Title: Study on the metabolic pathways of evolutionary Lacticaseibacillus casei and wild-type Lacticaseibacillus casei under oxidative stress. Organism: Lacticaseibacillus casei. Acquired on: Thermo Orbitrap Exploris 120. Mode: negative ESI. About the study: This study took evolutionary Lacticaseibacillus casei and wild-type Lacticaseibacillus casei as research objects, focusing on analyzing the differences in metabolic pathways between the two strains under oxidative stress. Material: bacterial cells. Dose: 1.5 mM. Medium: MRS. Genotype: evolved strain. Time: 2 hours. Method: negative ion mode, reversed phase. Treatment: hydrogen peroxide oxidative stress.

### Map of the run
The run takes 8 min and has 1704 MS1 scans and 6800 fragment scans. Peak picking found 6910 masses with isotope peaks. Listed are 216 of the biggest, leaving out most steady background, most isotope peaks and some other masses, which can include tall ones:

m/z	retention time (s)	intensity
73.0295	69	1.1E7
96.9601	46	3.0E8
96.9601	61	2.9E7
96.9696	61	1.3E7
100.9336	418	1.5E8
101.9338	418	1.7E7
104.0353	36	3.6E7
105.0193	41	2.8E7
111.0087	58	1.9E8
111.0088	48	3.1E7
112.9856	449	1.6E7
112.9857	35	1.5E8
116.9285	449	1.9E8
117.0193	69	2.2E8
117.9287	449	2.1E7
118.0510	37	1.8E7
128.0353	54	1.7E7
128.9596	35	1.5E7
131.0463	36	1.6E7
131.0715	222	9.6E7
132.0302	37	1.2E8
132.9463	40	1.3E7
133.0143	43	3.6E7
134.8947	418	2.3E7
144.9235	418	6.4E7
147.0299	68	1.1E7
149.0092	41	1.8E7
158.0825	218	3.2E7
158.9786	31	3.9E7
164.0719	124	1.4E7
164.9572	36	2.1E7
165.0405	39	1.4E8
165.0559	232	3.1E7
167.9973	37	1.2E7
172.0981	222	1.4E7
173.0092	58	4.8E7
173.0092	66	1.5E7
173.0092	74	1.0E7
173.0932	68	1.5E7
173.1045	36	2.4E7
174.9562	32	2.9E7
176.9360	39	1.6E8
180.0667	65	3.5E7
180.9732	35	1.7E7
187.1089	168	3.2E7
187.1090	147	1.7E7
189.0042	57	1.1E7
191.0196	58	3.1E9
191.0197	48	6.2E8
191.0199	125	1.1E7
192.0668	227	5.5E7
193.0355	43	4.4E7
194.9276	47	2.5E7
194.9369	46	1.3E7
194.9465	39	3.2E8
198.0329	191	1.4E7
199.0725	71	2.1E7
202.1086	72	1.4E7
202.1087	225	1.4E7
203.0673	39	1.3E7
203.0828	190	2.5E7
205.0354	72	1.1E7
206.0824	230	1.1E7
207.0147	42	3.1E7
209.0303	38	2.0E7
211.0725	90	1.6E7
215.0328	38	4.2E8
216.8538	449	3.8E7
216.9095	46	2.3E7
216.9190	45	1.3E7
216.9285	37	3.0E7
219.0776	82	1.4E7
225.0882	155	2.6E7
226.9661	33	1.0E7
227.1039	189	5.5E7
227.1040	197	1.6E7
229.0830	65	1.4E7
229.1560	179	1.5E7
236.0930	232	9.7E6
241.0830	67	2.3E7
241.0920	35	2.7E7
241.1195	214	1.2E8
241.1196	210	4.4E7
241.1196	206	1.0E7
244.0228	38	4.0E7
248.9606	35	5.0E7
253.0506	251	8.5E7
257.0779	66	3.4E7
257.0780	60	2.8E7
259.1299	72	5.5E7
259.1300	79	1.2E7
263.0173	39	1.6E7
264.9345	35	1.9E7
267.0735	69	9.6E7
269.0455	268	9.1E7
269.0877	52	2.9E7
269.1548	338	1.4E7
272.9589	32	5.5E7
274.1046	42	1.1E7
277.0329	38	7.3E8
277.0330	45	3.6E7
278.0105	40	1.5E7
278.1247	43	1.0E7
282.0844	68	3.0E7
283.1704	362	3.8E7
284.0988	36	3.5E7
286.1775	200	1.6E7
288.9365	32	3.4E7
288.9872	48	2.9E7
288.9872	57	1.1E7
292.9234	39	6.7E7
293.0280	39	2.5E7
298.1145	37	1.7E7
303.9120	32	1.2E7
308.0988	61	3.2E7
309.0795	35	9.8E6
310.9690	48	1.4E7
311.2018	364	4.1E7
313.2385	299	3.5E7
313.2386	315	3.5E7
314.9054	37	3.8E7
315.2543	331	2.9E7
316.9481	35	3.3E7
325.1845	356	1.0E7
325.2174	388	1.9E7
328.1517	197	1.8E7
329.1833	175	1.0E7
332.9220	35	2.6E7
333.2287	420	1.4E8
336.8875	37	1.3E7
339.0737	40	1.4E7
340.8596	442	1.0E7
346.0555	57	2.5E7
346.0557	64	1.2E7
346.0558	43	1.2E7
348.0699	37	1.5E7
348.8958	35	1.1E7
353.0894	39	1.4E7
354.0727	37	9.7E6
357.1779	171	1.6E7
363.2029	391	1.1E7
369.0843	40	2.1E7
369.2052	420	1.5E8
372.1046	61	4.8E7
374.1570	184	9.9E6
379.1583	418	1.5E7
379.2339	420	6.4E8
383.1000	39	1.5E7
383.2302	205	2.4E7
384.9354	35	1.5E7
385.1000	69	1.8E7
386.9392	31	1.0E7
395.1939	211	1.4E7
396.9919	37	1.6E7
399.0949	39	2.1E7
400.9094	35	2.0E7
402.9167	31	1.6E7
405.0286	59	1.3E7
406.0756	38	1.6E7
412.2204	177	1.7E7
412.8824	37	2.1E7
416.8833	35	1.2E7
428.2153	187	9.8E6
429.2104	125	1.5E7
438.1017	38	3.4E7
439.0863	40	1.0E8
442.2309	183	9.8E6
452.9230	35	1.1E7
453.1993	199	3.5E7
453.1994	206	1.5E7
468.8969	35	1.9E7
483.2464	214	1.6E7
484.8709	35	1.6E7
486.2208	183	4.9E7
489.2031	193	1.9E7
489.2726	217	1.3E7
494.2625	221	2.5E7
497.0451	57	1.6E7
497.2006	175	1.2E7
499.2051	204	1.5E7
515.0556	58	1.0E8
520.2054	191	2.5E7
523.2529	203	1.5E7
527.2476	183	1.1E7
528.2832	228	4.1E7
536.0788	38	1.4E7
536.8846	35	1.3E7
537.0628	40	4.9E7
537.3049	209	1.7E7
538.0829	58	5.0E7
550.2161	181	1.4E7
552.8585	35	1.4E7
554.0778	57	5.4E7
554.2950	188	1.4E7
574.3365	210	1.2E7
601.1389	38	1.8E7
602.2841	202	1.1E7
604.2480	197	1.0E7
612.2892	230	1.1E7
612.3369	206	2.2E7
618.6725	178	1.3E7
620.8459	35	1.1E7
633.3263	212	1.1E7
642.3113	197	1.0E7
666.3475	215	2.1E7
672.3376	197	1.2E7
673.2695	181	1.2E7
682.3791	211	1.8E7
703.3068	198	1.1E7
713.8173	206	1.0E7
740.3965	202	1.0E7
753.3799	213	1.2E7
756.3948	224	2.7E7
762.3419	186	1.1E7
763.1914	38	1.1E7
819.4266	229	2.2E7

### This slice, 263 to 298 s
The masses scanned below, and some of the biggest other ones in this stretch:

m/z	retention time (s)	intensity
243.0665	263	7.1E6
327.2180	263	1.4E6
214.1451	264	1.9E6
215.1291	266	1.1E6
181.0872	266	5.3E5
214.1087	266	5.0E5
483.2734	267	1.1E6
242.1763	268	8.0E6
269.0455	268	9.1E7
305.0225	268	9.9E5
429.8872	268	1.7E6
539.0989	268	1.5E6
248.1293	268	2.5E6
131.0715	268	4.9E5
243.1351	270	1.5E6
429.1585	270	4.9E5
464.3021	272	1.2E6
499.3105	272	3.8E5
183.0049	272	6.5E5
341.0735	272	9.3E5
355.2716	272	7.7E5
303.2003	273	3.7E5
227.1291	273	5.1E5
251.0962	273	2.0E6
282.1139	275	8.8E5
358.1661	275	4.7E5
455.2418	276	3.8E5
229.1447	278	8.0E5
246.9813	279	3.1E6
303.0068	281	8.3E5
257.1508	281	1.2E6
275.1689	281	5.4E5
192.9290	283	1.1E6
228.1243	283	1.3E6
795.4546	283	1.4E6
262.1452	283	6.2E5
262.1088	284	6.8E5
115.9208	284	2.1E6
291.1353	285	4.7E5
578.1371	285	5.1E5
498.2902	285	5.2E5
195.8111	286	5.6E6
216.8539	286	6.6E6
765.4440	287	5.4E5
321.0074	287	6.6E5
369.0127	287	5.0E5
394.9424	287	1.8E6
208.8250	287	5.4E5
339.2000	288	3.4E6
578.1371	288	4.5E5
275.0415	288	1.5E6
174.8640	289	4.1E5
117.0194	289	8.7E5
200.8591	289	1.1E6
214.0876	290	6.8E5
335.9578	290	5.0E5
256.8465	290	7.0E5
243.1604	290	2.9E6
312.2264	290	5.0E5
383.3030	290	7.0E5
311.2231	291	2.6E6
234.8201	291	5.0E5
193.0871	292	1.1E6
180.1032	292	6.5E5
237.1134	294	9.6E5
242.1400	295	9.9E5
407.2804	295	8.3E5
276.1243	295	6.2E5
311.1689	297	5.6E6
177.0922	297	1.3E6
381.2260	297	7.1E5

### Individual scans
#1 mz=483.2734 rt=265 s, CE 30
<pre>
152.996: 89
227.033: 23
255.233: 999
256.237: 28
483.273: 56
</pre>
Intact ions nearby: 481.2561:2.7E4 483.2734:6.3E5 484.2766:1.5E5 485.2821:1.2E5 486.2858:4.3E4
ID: Level 3: LPG 16:0 | C22H45O9P | [M-H]-.
Assigned peaks:
- 483.273 C22H44O9P- precursor
- 255.233 C16H31O2-
- 152.996 C3H6O5P-

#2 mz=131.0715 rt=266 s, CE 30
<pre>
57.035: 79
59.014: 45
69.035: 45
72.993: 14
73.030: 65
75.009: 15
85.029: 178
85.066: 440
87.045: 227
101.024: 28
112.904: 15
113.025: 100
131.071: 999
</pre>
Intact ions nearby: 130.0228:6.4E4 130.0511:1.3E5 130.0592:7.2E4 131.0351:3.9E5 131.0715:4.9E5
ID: Composition C6H11O3-; not identified further.
Assigned peaks:
- 131.071 C6H11O3- precursor
- 101.024 C4H5O3- loss of C2H6
- 87.045 C4H7O2- loss of C2H4O
- 85.066 C5H9O- loss of CH2O2
- 85.029 C4H5O2- loss of C2H6O
- 73.030 C3H5O2- loss of C3H6O
- 69.035 C4H5O- loss of C2H6O2
- 59.014 C2H3O2- loss of C4H8O
- 57.035 C3H5O- loss of C3H6O2

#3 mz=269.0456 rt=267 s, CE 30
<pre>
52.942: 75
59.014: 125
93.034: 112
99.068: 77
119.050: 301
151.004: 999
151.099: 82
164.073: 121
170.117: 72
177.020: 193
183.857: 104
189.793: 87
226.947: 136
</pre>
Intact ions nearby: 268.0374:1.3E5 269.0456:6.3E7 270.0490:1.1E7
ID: Likely formula C15H10O5 ([M-H]-, ion C15H9O5-).
Assigned peaks:
- 177.020 C9H5O4- loss of C6H4O
Chance of each structure:
- Apigenin, O=c1cc(-c2ccc(O)cc2)oc2cc(O)cc(O)c12 as [M-H]- 0.44
- 5,8-dihydroxy-2-(4-hydroxyphenyl)-4H-chromen-4-one, O=c1cc(-c2ccc(O)cc2)oc2c(O)ccc(O)c12 as [M-H]- 0.04
- Eriodictyol, O=C1CC(c2ccc(O)c(O)c2)Oc2cc(O)cc(O)c21 as [M-H-H2O]- 0.03
- something else 0.49

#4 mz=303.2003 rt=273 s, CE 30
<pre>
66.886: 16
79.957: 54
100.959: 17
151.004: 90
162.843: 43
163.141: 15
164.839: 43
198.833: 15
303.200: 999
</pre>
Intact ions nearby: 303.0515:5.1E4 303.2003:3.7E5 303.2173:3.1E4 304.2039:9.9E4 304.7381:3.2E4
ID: Composition C16H31O3S-; not identified further. A better scan would help confirm this.

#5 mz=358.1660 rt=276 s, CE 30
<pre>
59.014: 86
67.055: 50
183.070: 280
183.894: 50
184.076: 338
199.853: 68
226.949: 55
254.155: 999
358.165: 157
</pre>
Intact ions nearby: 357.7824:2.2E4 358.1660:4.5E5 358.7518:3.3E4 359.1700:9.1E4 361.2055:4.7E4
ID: Tentative composition C20H24NO5-.
Assigned peaks:
- 358.165 C20H24NO5- precursor
- 254.155 C17H20NO-
- 184.076 C12H10NO-
- 183.070 C12H9NO-•
- 67.055 C5H7-
- 59.014 C2H3O2-

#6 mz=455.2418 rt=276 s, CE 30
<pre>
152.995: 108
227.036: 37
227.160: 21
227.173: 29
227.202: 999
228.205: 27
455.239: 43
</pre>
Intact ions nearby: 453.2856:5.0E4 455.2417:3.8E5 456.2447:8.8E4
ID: Tentatively the lipid LPG 14:0 (C20H41O9P, [M-H]-).
Assigned peaks:
- 455.239 C20H40O9P- precursor
- 227.202 C14H27O2-
- 152.995 C3H6O5P-

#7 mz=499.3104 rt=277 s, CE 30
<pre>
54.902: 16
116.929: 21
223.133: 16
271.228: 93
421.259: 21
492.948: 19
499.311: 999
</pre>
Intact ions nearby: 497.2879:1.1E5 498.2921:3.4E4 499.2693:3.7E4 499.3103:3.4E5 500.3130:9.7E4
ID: Ranked ion formulas (unconfirmed): C27H47O6S-, score 0.15. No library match.

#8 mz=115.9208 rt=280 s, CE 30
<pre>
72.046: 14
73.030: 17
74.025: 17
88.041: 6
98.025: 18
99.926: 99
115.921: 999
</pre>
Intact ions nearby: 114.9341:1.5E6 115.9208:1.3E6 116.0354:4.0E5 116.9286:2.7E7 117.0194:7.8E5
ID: No confident formula. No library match.

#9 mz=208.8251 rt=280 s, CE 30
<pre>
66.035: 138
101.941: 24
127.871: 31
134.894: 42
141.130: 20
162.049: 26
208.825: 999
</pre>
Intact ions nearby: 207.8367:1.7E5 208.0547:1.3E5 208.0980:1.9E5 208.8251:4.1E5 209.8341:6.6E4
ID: Reads as inorganic or metal-containing ion. A better scan would help confirm this.

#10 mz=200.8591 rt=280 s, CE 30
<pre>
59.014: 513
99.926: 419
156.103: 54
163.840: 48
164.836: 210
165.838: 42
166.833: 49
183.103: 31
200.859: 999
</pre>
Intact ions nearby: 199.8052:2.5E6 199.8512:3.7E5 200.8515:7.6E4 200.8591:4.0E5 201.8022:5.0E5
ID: Reads as inorganic or metal-containing ion. The spectrum may be mixed.

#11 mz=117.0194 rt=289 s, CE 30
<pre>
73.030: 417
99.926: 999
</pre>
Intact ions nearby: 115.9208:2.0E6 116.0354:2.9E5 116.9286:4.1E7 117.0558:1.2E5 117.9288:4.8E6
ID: Composition C4H5O4-; not identified further. The spectrum may be mixed.

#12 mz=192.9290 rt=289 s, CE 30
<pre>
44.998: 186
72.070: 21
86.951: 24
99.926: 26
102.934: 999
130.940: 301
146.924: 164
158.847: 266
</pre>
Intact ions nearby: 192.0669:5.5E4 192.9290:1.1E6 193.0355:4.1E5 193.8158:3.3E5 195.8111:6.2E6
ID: Reads as inorganic or metal-containing ion.

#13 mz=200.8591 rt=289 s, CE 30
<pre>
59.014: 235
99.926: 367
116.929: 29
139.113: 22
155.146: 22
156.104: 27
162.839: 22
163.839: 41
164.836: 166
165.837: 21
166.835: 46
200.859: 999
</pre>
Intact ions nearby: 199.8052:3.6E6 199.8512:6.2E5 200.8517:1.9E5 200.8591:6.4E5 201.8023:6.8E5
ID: Reads as inorganic or metal-containing ion.

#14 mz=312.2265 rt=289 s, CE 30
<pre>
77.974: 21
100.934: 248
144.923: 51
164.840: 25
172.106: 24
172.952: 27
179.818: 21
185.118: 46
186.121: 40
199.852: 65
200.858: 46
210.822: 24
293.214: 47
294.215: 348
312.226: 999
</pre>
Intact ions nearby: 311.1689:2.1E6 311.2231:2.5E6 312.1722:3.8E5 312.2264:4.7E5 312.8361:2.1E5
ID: Composition C18H31O4-; not identified further. The selected precursor is its M+1 isotope peak. The spectrum may be mixed.

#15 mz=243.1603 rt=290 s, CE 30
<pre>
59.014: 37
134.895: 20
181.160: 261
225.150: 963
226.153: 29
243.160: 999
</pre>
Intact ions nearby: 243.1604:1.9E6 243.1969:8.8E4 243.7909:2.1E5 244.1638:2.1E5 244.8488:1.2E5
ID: [M-H]- of C13H24O4; probably Brassylic acid, O=C(O)CCCCCCCCCCCC(=O)O or a near isomer. Likely class: Fatty Acyls.
Assigned peaks:
- 243.160 C13H23O4- precursor
- 225.150 C13H21O3- loss of H2O
- 181.160 C12H21O- loss of CH2O3

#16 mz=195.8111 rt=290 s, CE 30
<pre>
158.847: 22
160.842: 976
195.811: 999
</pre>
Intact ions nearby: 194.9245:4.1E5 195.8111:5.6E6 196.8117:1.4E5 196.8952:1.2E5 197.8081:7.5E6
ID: Reads as inorganic or metal-containing ion.

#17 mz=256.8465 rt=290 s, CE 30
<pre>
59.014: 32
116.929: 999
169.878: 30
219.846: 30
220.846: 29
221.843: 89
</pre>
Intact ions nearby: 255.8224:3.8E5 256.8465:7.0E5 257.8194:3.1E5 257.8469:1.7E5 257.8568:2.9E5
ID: Reads as inorganic or metal-containing ion.

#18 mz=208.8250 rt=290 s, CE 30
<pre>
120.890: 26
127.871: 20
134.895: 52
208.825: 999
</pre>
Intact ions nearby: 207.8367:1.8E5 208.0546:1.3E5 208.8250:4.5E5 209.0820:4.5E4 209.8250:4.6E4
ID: Reads as inorganic or metal-containing ion. A better scan would help confirm this.

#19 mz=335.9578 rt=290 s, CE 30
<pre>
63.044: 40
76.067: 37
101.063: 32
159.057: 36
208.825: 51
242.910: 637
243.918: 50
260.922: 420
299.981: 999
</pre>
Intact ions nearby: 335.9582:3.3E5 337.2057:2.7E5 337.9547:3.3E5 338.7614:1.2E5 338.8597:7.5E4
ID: Reads as inorganic or metal-containing ion.

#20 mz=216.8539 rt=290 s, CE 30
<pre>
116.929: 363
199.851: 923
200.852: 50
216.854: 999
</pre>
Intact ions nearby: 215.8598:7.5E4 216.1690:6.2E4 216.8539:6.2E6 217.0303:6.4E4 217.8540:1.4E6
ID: Reads as inorganic or metal-containing ion.

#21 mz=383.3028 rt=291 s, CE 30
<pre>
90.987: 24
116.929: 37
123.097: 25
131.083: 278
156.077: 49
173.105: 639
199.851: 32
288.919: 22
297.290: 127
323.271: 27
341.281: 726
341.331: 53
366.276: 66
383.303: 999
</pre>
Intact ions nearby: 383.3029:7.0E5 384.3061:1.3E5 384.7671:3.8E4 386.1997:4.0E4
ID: Tentatively C14:0 N-Acyl Arginine, CCCCCCCCCCCCCC(=O)NC(CCCN=C(N)N)C(=O)O or a related isomer (C20H40N4O3, [M-H]-). Likely class: Carboxylic acids and derivatives.
Assigned peaks:
- 383.303 C20H39N4O3- precursor
- 366.276 C20H36N3O3- loss of NH3
- 341.281 C19H37N2O3- loss of CH2N2
- 297.290 C18H37N2O- loss of C2H2N2O2
- 173.105 C6H13N4O2-
- 156.077 C6H10N3O2-
- 131.083 C5H11N2O2-
Chance of each structure for C20H40N4O3 [M-H]-:
- C14:0 N-Acyl Arginine, CCCCCCCCCCCCCC(=O)NC(CCCN=C(N)N)C(=O)O 0.17
- 2-amino-5-[carbamimidoyl(tetradecanoyl)amino]pentanoic acid, CCCCCCCCCCCCCC(=O)N(CCCC(N)C(=O)O)C(=N)N 0.04
- something else 0.79

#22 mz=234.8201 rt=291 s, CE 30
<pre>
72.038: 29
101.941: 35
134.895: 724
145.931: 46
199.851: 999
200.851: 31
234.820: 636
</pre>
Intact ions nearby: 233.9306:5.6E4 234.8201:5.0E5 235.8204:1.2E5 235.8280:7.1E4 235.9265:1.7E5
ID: Reads as inorganic or metal-containing ion.

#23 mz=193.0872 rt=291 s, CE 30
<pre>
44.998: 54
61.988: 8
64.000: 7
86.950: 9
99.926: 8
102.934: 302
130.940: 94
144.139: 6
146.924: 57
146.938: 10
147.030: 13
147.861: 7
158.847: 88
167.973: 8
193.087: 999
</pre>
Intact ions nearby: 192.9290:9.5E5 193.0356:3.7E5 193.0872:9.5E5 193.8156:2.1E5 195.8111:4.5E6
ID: Reads as inorganic or metal-containing ion. The spectrum may be mixed.

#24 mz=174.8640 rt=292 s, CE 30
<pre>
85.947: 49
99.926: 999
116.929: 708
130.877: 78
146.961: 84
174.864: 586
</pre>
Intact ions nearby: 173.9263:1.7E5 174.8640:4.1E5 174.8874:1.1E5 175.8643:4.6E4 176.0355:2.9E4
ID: Reads as inorganic or metal-containing ion.

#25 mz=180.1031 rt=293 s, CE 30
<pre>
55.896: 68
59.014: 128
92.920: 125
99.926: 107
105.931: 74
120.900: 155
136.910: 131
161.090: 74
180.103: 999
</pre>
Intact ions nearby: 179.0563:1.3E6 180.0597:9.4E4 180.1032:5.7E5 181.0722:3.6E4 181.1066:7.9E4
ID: Tentative composition C10H14NO2-. A better scan would help confirm this.

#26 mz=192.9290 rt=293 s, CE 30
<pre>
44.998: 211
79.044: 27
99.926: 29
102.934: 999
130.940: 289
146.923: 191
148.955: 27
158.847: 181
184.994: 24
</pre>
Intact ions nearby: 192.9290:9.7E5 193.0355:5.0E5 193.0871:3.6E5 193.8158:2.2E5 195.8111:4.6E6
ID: Reads as inorganic or metal-containing ion.

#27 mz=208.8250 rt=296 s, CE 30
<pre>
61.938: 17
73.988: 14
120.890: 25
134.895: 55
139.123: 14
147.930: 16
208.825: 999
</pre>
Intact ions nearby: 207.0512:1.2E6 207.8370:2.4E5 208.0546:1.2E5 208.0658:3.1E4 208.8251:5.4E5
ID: Reads as inorganic or metal-containing ion.

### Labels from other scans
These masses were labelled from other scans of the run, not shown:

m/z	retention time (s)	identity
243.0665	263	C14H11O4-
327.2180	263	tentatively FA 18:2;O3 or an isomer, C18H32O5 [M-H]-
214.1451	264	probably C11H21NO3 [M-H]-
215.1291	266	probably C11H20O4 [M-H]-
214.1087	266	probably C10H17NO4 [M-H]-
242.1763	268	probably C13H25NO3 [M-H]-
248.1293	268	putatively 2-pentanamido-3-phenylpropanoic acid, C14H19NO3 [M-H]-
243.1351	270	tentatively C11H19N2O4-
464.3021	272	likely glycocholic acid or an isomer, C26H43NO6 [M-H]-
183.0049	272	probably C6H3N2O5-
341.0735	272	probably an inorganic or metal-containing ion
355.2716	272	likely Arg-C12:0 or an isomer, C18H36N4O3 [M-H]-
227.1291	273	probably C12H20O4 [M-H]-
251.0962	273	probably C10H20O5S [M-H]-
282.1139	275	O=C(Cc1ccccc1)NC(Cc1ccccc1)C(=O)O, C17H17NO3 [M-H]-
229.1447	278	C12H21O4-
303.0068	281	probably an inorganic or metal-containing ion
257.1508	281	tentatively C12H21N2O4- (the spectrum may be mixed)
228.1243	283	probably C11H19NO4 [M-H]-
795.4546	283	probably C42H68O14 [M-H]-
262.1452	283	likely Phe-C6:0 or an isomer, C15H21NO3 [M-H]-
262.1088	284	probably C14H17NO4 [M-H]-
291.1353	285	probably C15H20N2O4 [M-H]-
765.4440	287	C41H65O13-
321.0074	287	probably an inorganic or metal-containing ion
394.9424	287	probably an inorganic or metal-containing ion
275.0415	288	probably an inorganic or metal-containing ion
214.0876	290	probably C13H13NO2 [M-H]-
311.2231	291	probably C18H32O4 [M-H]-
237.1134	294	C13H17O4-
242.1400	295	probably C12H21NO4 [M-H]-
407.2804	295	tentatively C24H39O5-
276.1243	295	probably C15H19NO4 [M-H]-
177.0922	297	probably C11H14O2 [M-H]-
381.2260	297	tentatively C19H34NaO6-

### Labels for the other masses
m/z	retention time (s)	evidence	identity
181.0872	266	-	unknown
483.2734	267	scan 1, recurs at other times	LPG 16:0, C22H45O9P [M-H]- (perhaps background, or a peak's tail)
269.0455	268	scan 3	probably C15H10O5 [M-H]-
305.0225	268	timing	probably [M+Cl]- of the molecule that gives 269.0455 (C15H10O5)
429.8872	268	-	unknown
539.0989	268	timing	probably [2M-H]- of the molecule that gives 269.0455 (C15H10O5)
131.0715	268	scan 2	C6H11O3-
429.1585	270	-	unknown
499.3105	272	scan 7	unknown
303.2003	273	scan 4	probably C16H31O3S-
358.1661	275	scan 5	tentatively C20H24NO5-
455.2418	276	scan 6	tentatively LPG 14:0, C20H41O9P [M-H]-
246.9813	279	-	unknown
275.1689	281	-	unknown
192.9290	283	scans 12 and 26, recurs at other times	probably an inorganic or metal-containing ion (perhaps background, or a peak's tail)
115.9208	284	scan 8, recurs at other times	unknown (perhaps background, or a peak's tail)
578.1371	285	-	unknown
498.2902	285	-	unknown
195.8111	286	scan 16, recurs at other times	probably an inorganic or metal-containing ion (perhaps background, or a peak's tail)
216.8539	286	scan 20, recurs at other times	probably an inorganic or metal-containing ion (perhaps background, or a peak's tail)
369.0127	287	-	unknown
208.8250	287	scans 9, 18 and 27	probably an inorganic or metal-containing ion
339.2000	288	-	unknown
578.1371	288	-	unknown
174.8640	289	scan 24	probably an inorganic or metal-containing ion
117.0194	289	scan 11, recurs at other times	probably C4H5O4- (the spectrum may be mixed) (perhaps background, or a peak's tail)
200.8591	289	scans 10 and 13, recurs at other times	probably an inorganic or metal-containing ion (perhaps background, or a peak's tail)
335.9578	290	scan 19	probably an inorganic or metal-containing ion
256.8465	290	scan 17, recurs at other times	probably an inorganic or metal-containing ion (perhaps background, or a peak's tail)
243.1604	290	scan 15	likely Brassylic acid or an isomer, C13H24O4 [M-H]-, usually a lab contaminant
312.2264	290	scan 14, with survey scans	probably an isotope peak of 311.2231
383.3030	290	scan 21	tentatively C14:0 N-Acyl Arginine or an isomer, C20H40N4O3 [M-H]-
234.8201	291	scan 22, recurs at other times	probably an inorganic or metal-containing ion (perhaps background, or a peak's tail)
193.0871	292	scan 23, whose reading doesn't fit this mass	unknown
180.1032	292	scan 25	tentatively C10H14NO2-
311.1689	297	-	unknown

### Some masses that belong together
- At 268 s, 3 masses probably come from one molecule, C15H10O5: 269.0455 [M-H]-, 305.0225 [M+Cl]- and 539.0989 [2M-H]-.